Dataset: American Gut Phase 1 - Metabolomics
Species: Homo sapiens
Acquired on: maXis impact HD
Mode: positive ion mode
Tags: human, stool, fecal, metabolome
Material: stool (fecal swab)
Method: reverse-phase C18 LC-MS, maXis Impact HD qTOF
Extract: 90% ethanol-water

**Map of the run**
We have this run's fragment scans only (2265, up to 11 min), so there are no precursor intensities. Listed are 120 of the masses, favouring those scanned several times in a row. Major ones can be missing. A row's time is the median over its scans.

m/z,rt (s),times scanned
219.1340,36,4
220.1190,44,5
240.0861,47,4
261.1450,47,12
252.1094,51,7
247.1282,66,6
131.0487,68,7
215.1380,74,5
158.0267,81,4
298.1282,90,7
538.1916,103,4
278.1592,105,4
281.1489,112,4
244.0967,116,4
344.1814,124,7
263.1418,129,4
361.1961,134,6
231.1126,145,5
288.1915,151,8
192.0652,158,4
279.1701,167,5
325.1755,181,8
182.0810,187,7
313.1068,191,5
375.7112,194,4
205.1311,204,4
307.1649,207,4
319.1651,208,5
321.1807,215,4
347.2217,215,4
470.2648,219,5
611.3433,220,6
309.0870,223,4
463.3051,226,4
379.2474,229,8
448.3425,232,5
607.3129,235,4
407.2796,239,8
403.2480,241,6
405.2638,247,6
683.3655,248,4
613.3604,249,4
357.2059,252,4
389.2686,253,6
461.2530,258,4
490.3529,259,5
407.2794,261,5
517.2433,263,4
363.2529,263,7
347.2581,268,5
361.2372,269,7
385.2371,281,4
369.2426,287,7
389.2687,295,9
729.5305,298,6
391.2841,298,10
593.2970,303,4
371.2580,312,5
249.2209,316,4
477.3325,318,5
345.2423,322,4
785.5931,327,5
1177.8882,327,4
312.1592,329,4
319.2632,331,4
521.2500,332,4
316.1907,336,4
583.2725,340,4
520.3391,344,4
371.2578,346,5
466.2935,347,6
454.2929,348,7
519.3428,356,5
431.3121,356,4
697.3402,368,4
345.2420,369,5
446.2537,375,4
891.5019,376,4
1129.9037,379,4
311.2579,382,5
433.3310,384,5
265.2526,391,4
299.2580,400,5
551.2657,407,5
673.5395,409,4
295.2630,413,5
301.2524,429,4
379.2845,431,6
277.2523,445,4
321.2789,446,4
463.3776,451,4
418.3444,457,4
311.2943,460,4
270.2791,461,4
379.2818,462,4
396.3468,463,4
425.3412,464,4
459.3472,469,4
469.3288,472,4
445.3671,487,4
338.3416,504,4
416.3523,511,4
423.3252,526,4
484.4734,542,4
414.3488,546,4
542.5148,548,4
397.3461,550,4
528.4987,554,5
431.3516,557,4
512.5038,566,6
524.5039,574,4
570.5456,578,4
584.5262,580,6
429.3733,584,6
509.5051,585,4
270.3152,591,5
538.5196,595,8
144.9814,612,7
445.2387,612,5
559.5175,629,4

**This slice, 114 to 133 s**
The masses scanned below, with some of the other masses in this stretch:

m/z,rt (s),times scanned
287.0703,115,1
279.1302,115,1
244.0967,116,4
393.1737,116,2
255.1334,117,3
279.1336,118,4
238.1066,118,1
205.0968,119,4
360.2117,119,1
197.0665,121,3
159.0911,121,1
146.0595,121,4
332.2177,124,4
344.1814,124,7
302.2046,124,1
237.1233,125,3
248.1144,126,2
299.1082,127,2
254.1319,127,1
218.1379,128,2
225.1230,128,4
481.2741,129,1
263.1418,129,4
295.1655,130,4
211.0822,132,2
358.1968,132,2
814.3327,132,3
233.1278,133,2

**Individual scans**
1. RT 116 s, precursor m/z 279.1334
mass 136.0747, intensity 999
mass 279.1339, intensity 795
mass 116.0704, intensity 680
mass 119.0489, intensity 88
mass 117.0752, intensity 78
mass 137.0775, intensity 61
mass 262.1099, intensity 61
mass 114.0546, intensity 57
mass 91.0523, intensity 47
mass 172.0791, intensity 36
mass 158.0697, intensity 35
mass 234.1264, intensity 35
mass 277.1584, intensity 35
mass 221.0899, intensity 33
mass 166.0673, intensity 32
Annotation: Tentatively tyrosyl-proline, NC(Cc1ccc(O)cc1)C(=O)N1CCCC1C(=O)O or a related isomer (C14H18N2O4, [M+H]+). (p = 0.69). Class: Carboxylic acids and derivatives. This scan alone may not settle the call.
Candidates for C14H18N2O4 [M+H]+, with the chance of each:
  tyrosyl-proline, NC(Cc1ccc(O)cc1)C(=O)N1CCCC1C(=O)O: 0.35
  other: 0.65
Peak formulas, by exact mass:
  279.1339 precursor
  136.0747 C8H10NO+
  119.0489 C8H7O+
  116.0704 C5H10NO2+
  114.0546 C5H8NO2+

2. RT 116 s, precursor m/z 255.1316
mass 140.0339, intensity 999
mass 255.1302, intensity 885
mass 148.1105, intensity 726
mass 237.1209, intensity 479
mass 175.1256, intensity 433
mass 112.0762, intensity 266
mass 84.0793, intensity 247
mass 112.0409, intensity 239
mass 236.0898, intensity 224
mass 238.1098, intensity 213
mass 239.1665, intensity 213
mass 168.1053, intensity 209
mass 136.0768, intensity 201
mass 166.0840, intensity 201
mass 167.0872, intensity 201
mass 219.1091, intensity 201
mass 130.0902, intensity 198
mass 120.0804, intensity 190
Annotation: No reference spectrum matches. No formula scored well. Mass differences fit H2O to 237.1209. Fragments with one fitting formula: 140.0339 C6H6NO3+, 120.0804 C8H10N+, 112.0762 C6H10NO+. Commonly read as 120.0804 (phenylalanine immonium), though other structures fit.

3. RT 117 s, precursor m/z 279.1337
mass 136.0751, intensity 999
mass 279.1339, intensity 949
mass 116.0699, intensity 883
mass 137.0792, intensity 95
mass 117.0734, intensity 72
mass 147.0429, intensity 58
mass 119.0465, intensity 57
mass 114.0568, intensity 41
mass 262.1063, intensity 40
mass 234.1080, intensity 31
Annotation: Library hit: tyrosyl-proline; C14H18N2O4; [M+H]+; NC(Cc1ccc(O)cc1)C(=O)N1CCCC1C(=O)O. (Organic acids and derivatives > Carboxylic acids and derivatives).
Peak formulas, by exact mass:
  279.1339 precursor
  262.1063 C14H16NO4+ (loss of NH3)
  147.0429 C9H7O2+
  136.0751 C8H10NO+ tyrosine immonium
  116.0699 C5H10NO2+

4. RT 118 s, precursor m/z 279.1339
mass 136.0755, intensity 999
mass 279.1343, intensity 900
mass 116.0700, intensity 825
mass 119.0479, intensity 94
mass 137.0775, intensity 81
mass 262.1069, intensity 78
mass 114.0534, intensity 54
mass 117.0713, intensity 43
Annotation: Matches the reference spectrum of tyrosyl-proline. Formula C14H18N2O4, ion [M+H]+, structure O=C(C(N)Cc1ccc(O)cc1)N1CCCC1C(=O)O.
Peak formulas, by exact mass:
  279.1343 precursor
  262.1069 C14H16NO4+ (loss of NH3)
  136.0755 C8H10NO+ tyrosine immonium
  116.0700 C5H10NO2+

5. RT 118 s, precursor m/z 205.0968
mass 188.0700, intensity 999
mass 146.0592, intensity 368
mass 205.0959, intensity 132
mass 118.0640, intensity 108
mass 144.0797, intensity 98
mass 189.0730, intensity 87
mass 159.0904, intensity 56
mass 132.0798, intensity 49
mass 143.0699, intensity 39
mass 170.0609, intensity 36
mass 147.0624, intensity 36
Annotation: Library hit: Tryptophan; C11H12N2O2; [M+H]+; O=C(O)C(N)Cc1c[nH]c2ccccc12. The spectrum does not separate it from O=C(O)CNCc1c[nH]c2ccccc12.
Peak formulas, by exact mass:
  205.0959 precursor
  188.0700 C11H10NO2+ (loss of NH3)
  159.0904 C10H11N2+ (loss of CH2O2)
  146.0592 C9H8NO+ (loss of C2H5NO)
  144.0797 C10H10N+ (loss of CH3NO2)
  132.0798 C9H10N+ (loss of C2H3NO2)
  118.0640 C8H8N+ (loss of C3H5NO2)

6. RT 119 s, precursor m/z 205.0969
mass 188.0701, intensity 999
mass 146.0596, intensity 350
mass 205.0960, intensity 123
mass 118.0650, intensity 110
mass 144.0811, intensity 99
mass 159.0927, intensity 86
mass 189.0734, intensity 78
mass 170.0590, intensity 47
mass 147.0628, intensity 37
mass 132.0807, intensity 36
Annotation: Putatively Tryptophan (C11H12N2O2, [M+H]+): NC(Cc1c[nH]c2ccccc12)C(=O)O The isomer O=C(O)CNCc1c[nH]c2ccccc12 fits about as well. (Indoles and derivatives).
Peak formulas, by exact mass:
  205.0960 precursor
  188.0701 C11H10NO2+ (loss of NH3)
  170.0590 C11H8NO+ (loss of H2O + NH3)
  146.0596 C9H8NO+ (loss of C2H5NO)
  144.0811 C10H10N+ (loss of CH3NO2)
  132.0807 C9H10N+ (loss of C2H3NO2)
  118.0650 C8H8N+ (loss of C3H5NO2)

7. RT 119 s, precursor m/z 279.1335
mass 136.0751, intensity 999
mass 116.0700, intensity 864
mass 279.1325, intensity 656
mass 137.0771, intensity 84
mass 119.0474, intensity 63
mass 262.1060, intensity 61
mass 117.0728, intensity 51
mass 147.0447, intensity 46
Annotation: [M+H]+ of tyrosyl-proline (C14H18N2O4); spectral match. C(=O)(O)C1CCCN1C(=O)C(N)Cc1ccc(O)cc1. Class: Organic acids and derivatives > Carboxylic acids and derivatives.
Peak formulas, by exact mass:
  279.1325 precursor
  262.1060 C14H16NO4+ (loss of NH3)
  136.0751 C8H10NO+ tyrosine immonium
  116.0700 C5H10NO2+

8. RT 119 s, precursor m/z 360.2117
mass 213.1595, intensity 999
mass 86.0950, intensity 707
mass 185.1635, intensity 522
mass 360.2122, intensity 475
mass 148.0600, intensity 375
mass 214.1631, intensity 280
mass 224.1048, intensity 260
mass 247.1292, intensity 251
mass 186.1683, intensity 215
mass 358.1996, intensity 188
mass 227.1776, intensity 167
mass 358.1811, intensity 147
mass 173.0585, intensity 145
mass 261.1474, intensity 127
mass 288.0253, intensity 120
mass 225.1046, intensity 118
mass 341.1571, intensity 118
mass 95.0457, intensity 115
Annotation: Ion formula probably C16H30N3O6+. This spectrum alone may not be enough to confirm it. (p = 0.55).
Peak formulas, by exact mass:
  360.2122 precursor
  261.1474 C14H19N3O2+•
  247.1292 C10H19N2O5+
  224.1048 C12H16O4+•
  213.1595 C11H21N2O2+
  185.1635 C10H21N2O+
  173.0585 C11H9O2+
  148.0600 C5H10NO4+

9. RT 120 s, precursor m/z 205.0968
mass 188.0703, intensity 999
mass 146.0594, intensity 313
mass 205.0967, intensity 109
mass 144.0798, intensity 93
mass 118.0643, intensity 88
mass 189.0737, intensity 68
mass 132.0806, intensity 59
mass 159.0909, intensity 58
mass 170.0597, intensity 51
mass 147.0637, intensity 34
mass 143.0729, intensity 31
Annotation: C11H12N2O2, seen as [M+H]+. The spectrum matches Tryptophan, NC(Cc1c[nH]c2ccccc12)C(=O)O (MSI level 2). The spectrum does not separate it from O=C(O)CNCc1c[nH]c2ccccc12. Class: Indoles and derivatives.
Peak formulas, by exact mass:
  205.0967 precursor
  188.0703 C11H10NO2+ (loss of NH3)
  170.0597 C11H8NO+ (loss of H2O + NH3)
  159.0909 C10H11N2+ (loss of CH2O2)
  146.0594 C9H8NO+ (loss of C2H5NO)
  144.0798 C10H10N+ (loss of CH3NO2)
  132.0806 C9H10N+ (loss of C2H3NO2)
  118.0643 C8H8N+ (loss of C3H5NO2)

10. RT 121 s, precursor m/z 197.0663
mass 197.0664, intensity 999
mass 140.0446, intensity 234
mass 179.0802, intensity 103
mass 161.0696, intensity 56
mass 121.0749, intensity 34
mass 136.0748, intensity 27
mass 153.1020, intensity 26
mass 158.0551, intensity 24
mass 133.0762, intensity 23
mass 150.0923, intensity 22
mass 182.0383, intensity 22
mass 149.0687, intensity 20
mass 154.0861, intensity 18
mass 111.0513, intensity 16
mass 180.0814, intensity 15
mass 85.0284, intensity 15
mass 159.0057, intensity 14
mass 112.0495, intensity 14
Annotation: Likely formula C7H8N4O3 ([M+H]+, ion C7H9N4O3+). (p = 0.90).
Candidates for C7H8N4O3 [M+H]+, with the chance of each:
  1,7-dimethyluric acid, Cn1c(=O)[nH]c2[nH]c(=O)n(C)c2c1=O: 0.26
  1,9-dimethyluric acid, Cn1c(=O)[nH]c2c([nH]c(=O)n2C)c1=O: 0.11
  other: 0.63
Peak formulas, by exact mass:
  197.0664 precursor
  158.0551 C5H8N3O3+ (loss of C2HN)
  140.0446 C5H6N3O2+ (loss of C2H3NO)
  136.0748 C6H8N4+•
  112.0495 C4H6N3O+ (loss of C3H3NO2)
  85.0284 C4H5O2+

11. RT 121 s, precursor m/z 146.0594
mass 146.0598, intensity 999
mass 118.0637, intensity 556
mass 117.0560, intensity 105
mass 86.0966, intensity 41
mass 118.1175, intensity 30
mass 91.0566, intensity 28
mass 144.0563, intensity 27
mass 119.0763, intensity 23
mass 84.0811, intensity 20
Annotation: Ion formula C9H8NO+; adduct and structure open. This scan alone may not settle the call.

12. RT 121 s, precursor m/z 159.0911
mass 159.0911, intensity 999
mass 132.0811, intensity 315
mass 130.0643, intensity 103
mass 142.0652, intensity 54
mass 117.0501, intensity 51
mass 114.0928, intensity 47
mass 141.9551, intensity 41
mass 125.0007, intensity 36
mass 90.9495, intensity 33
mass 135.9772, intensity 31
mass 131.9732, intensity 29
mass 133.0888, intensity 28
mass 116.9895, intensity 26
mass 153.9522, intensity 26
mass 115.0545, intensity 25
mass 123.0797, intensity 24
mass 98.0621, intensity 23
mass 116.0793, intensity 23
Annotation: Likely formula C10H10N2 ([M+H]+, ion C10H11N2+). (p = 0.79).
Peak formulas, by exact mass:
  159.0911 precursor
  142.0652 C10H8N+ (loss of NH3)
  132.0811 C9H10N+ (loss of HCN)
  130.0643 C9H8N+ (loss of CH3N)
  115.0545 C9H7+ (loss of CH4N2)

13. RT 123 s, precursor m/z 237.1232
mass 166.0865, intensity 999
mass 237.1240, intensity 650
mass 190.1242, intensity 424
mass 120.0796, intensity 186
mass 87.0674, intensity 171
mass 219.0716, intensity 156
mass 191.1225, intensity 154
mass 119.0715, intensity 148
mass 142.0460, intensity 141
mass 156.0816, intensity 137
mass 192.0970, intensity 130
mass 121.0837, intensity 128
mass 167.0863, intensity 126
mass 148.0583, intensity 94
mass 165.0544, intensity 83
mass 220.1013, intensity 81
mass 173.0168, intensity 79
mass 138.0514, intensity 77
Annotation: Likely formula C12H16N2O3 ([M+H]+, ion C12H17N2O3+).

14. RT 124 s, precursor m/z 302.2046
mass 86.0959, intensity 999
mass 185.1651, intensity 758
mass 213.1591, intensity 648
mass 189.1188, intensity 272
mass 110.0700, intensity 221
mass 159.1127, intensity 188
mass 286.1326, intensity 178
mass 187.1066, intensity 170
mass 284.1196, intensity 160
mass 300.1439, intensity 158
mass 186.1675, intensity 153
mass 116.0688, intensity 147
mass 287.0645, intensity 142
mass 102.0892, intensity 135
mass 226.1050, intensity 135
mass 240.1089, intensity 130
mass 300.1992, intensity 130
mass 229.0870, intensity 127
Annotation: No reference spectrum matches. No formula scored well. Fragments with one fitting formula: 86.0959 C5H12N+. Commonly read as 86.0959 (leucine or isoleucine immonium), though other structures fit.

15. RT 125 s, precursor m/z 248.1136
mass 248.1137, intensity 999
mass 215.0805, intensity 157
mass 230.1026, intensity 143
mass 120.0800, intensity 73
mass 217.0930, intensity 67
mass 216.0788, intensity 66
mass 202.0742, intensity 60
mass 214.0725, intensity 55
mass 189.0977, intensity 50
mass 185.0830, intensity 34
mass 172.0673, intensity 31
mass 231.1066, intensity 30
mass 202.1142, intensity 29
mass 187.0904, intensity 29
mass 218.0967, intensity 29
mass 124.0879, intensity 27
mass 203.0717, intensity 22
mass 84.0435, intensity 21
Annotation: Ion formula C11H14N5O2+; adduct and structure open. This scan alone may not settle the call.

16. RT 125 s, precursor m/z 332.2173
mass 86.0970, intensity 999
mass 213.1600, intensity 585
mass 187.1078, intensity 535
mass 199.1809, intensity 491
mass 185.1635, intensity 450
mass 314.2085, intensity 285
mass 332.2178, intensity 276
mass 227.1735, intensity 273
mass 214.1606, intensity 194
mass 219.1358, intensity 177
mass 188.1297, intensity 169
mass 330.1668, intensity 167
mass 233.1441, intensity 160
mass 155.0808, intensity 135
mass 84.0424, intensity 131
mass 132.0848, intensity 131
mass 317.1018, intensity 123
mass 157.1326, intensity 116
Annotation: Ion formula probably C15H30N3O5+. (p = 0.86).
Candidates for C15H29N3O5 [M+H]+, with the chance of each:
  Marimastat, CNC(=O)C(NC(=O)C(CC(C)C)C(O)C(=O)NO)C(C)(C)C: 0.26
  Leu-Leu-Ser, CC(C)CC(N)C(=O)NC(CC(C)C)C(=O)NC(CO)C(=O)O: 0.09
  Ile-Leu-Ser, CCC(C)C(N)C(=O)NC(CC(C)C)C(=O)NC(CO)C(=O)O: 0.08
  Ile-Ile-Ser, CCC(C)C(N)C(=O)NC(C(=O)NC(CO)C(=O)O)C(C)CC: 0.07
  Leu-Val-Thr, CC(C)CC(N)C(=O)NC(C(=O)NC(C(=O)O)C(C)O)C(C)C: 0.06
  other: 0.44
Peak formulas, by exact mass:
  332.2178 precursor
  219.1358 C12H17N3O+•
  213.1600 C11H21N2O2+
  199.1809 C11H23N2O+
  188.1297 C12H16N2+•
  187.1078 C8H15N2O3+
  185.1635 C10H21N2O+
  157.1326 C8H17N2O+
  155.0808 C7H11N2O2+
  86.0970 C5H12N+

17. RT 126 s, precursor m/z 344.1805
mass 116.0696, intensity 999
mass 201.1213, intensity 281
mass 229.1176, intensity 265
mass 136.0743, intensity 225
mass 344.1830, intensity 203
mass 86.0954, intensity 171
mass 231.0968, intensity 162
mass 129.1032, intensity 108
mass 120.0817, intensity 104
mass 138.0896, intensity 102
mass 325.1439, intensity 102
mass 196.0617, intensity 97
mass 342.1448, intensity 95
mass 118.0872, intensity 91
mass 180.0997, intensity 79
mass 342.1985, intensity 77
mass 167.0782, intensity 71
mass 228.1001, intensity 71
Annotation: Ion formula probably C15H26N3O6+. (p = 0.57). Class: Carboxylic acids and derivatives.
Candidates for C15H25N3O6 [M+H]+, with the chance of each:
  Leu-Asp-Pro, CC(C)CC(N)C(=O)NC(CC(=O)O)C(=O)N1CCCC1C(=O)O: 0.15
  Ile-Asp-Pro, CCC(C)C(N)C(=O)NC(CC(=O)O)C(=O)N1CCCC1C(=O)O: 0.10
  Asp-Ile-Pro, CCC(C)C(NC(=O)C(N)CC(=O)O)C(=O)N1CCCC1C(=O)O: 0.08
  Asp-Leu-Pro, CC(C)CC(NC(=O)C(N)CC(=O)O)C(=O)N1CCCC1C(=O)O: 0.06
  Glu-Val-Pro, CC(C)C(NC(=O)C(N)CCC(=O)O)C(=O)N1CCCC1C(=O)O: 0.04
  other: 0.57
Peak formulas, by exact mass:
  344.1830 precursor
  231.0968 C9H15N2O5+
  229.1176 C10H17N2O4+
  116.0696 C5H10NO2+
  86.0954 C5H12N+

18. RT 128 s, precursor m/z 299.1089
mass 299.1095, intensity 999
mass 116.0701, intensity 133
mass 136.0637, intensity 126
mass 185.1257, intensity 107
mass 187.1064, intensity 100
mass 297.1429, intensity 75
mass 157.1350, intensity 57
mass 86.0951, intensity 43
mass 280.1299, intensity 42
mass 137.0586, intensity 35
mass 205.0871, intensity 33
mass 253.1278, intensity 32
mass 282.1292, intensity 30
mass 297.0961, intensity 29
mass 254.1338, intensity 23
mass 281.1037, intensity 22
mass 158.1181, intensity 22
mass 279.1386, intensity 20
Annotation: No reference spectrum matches. No formula scored well.

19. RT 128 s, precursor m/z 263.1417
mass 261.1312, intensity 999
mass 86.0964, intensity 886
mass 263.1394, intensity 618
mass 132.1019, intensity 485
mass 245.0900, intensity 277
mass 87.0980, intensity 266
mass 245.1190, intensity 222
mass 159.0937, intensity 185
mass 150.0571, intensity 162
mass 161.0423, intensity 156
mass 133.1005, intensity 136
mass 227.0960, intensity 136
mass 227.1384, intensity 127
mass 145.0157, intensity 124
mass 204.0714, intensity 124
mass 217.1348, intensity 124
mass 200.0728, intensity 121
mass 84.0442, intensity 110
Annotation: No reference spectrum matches. No formula scored well. Fragments with one fitting formula: 133.1005 C10H13+, 132.1019 C6H14NO2+, 86.0964 C5H12N+, 84.0442 C4H6NO+. Commonly read as 86.0964 (leucine or isoleucine immonium), though other structures fit.

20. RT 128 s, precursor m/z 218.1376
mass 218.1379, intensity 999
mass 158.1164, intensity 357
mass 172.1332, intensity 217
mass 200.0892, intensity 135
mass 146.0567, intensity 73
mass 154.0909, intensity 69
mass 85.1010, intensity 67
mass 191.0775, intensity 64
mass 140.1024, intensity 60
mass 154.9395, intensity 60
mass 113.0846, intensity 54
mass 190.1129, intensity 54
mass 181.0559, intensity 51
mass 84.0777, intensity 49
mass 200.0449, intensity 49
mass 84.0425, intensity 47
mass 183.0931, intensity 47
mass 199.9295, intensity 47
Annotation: Ion formula probably C10H20NO4+.

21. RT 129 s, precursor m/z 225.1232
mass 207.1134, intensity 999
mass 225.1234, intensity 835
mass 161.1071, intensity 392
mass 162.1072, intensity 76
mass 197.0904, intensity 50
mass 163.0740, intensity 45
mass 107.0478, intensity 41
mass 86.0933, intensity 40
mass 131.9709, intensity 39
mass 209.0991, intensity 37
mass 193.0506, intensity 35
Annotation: Likely formula C11H16N2O3 ([M+H]+, ion C11H17N2O3+).

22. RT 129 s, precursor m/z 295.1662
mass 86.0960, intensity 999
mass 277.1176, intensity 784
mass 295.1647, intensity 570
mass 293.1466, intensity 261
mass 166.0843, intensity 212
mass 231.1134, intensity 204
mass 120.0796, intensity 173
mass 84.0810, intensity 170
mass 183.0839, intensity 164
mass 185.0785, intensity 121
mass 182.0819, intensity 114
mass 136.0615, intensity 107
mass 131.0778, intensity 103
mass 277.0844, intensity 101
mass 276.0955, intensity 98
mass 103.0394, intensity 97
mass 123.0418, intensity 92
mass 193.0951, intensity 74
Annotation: Ion formula C15H23N2O4+; adduct and structure open. This scan alone may not settle the call.

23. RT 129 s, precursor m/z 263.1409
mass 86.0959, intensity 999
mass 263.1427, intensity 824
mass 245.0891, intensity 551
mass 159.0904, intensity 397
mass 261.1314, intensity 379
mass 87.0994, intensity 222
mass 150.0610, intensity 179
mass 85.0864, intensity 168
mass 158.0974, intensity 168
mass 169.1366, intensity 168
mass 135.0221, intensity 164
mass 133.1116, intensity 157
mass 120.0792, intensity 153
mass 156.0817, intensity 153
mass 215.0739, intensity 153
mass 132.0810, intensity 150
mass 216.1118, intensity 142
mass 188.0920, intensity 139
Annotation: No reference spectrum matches. No formula scored well. Fragments with one fitting formula: 132.0810 C9H10N+, 86.0959 C5H12N+. Commonly read as 86.0959 (leucine or isoleucine immonium), though other structures fit.

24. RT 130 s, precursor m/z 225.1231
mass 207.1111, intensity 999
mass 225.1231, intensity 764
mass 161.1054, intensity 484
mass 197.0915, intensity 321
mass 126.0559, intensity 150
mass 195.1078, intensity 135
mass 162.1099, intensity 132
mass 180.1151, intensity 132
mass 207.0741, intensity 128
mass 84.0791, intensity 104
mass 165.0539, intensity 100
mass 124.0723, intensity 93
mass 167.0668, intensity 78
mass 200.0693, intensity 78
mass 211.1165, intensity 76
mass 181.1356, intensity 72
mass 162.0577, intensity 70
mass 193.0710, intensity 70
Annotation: Ion formula probably C11H17N2O3+.

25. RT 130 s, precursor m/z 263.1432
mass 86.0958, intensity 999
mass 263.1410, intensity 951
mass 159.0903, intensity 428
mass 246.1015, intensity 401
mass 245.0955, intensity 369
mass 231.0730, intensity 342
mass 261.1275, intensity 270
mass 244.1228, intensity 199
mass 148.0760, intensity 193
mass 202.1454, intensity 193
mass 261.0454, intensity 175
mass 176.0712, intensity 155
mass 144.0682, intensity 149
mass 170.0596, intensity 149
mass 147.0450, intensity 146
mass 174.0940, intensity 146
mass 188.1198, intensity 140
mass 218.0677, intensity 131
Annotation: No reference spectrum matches. No formula scored well. Fragments with one fitting formula: 86.0958 C5H12N+. Commonly read as 86.0958 (leucine or isoleucine immonium), though other structures fit.

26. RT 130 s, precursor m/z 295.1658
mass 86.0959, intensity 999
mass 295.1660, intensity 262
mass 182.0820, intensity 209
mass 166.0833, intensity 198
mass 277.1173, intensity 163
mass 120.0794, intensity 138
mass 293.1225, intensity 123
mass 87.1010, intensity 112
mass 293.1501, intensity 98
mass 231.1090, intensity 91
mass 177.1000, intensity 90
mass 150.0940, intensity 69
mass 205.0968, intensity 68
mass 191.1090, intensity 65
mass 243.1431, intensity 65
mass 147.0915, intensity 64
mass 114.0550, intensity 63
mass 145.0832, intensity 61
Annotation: Likely formula C15H22N2O4 ([M+H]+, ion C15H23N2O4+). This scan alone may not settle the call. (p = 0.91).
Candidates for C15H22N2O4 [M+H]+, with the chance of each:
  H-Leu-Tyr-OH, CC(C)CC(N)C(=O)NC(Cc1ccc(O)cc1)C(=O)O: 0.19
  Ile-Tyr, CCC(C)C(N)C(=O)NC(Cc1ccc(O)cc1)C(=O)O: 0.09
  other: 0.72
Peak formulas, by exact mass:
  295.1660 precursor
  205.0968 C11H13N2O2+ (loss of C4H10O2)
  147.0915 C9H11N2+
  114.0550 C5H8NO2+
  86.0959 C5H12N+

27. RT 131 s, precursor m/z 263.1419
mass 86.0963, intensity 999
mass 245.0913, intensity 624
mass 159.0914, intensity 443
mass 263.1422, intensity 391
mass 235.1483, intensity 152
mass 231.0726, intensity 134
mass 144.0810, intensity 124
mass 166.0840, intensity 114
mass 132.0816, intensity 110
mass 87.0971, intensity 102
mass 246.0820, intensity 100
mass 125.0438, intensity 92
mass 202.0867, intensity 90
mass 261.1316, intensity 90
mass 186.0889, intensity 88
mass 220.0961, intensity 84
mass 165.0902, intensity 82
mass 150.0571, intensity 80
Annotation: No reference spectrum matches. No formula scored well. Fragments with one fitting formula: 86.0963 C5H12N+. Commonly read as 86.0963 (leucine or isoleucine immonium), though other structures fit.

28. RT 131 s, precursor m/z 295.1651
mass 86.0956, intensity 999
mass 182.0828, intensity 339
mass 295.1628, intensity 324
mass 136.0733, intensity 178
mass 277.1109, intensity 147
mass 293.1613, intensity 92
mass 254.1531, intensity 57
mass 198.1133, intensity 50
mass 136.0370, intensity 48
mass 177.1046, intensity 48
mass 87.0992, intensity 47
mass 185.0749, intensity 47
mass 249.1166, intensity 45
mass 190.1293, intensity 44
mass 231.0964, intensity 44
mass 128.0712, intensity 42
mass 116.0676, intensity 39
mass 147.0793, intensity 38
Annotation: Likely formula C15H22N2O4 ([M+H]+, ion C15H23N2O4+). (p = 0.98).
Candidates for C15H22N2O4 [M+H]+, with the chance of each:
  H-Leu-Tyr-OH, CC(C)CC(N)C(=O)NC(Cc1ccc(O)cc1)C(=O)O: 0.22
  Ile-Tyr, CCC(C)C(N)C(=O)NC(Cc1ccc(O)cc1)C(=O)O: 0.10
  other: 0.68
Peak formulas, by exact mass:
  295.1628 precursor
  182.0828 C12H10N2+•
  128.0712 C6H10NO2+
  86.0956 C5H12N+

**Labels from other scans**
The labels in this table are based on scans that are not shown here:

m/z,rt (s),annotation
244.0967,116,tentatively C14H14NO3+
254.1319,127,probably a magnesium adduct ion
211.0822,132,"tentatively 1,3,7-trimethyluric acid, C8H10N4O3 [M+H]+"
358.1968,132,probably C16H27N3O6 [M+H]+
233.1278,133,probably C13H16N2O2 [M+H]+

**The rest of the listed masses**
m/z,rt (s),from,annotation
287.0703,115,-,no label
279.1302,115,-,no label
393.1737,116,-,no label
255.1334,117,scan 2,no label
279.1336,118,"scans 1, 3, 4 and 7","putatively tyrosyl-proline, C14H18N2O4 [M+H]+"
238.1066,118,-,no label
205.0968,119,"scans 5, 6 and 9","putatively Tryptophan or an isomer, C11H12N2O2 [M+H]+"
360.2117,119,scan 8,tentatively C16H30N3O6+
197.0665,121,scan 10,probably C7H8N4O3 [M+H]+
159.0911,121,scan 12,probably C10H10N2 [M+H]+
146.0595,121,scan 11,probably C9H8NO+
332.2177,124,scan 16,tentatively C15H30N3O5+
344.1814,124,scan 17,tentatively C15H26N3O6+
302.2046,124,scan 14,no label
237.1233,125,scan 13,probably C12H16N2O3 [M+H]+
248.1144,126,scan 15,probably C11H14N5O2+
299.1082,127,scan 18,no label
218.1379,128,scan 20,tentatively C10H20NO4+
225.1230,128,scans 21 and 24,probably C11H16N2O3 [M+H]+
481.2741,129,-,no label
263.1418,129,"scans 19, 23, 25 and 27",no label
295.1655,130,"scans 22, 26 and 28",probably C15H22N2O4 [M+H]+
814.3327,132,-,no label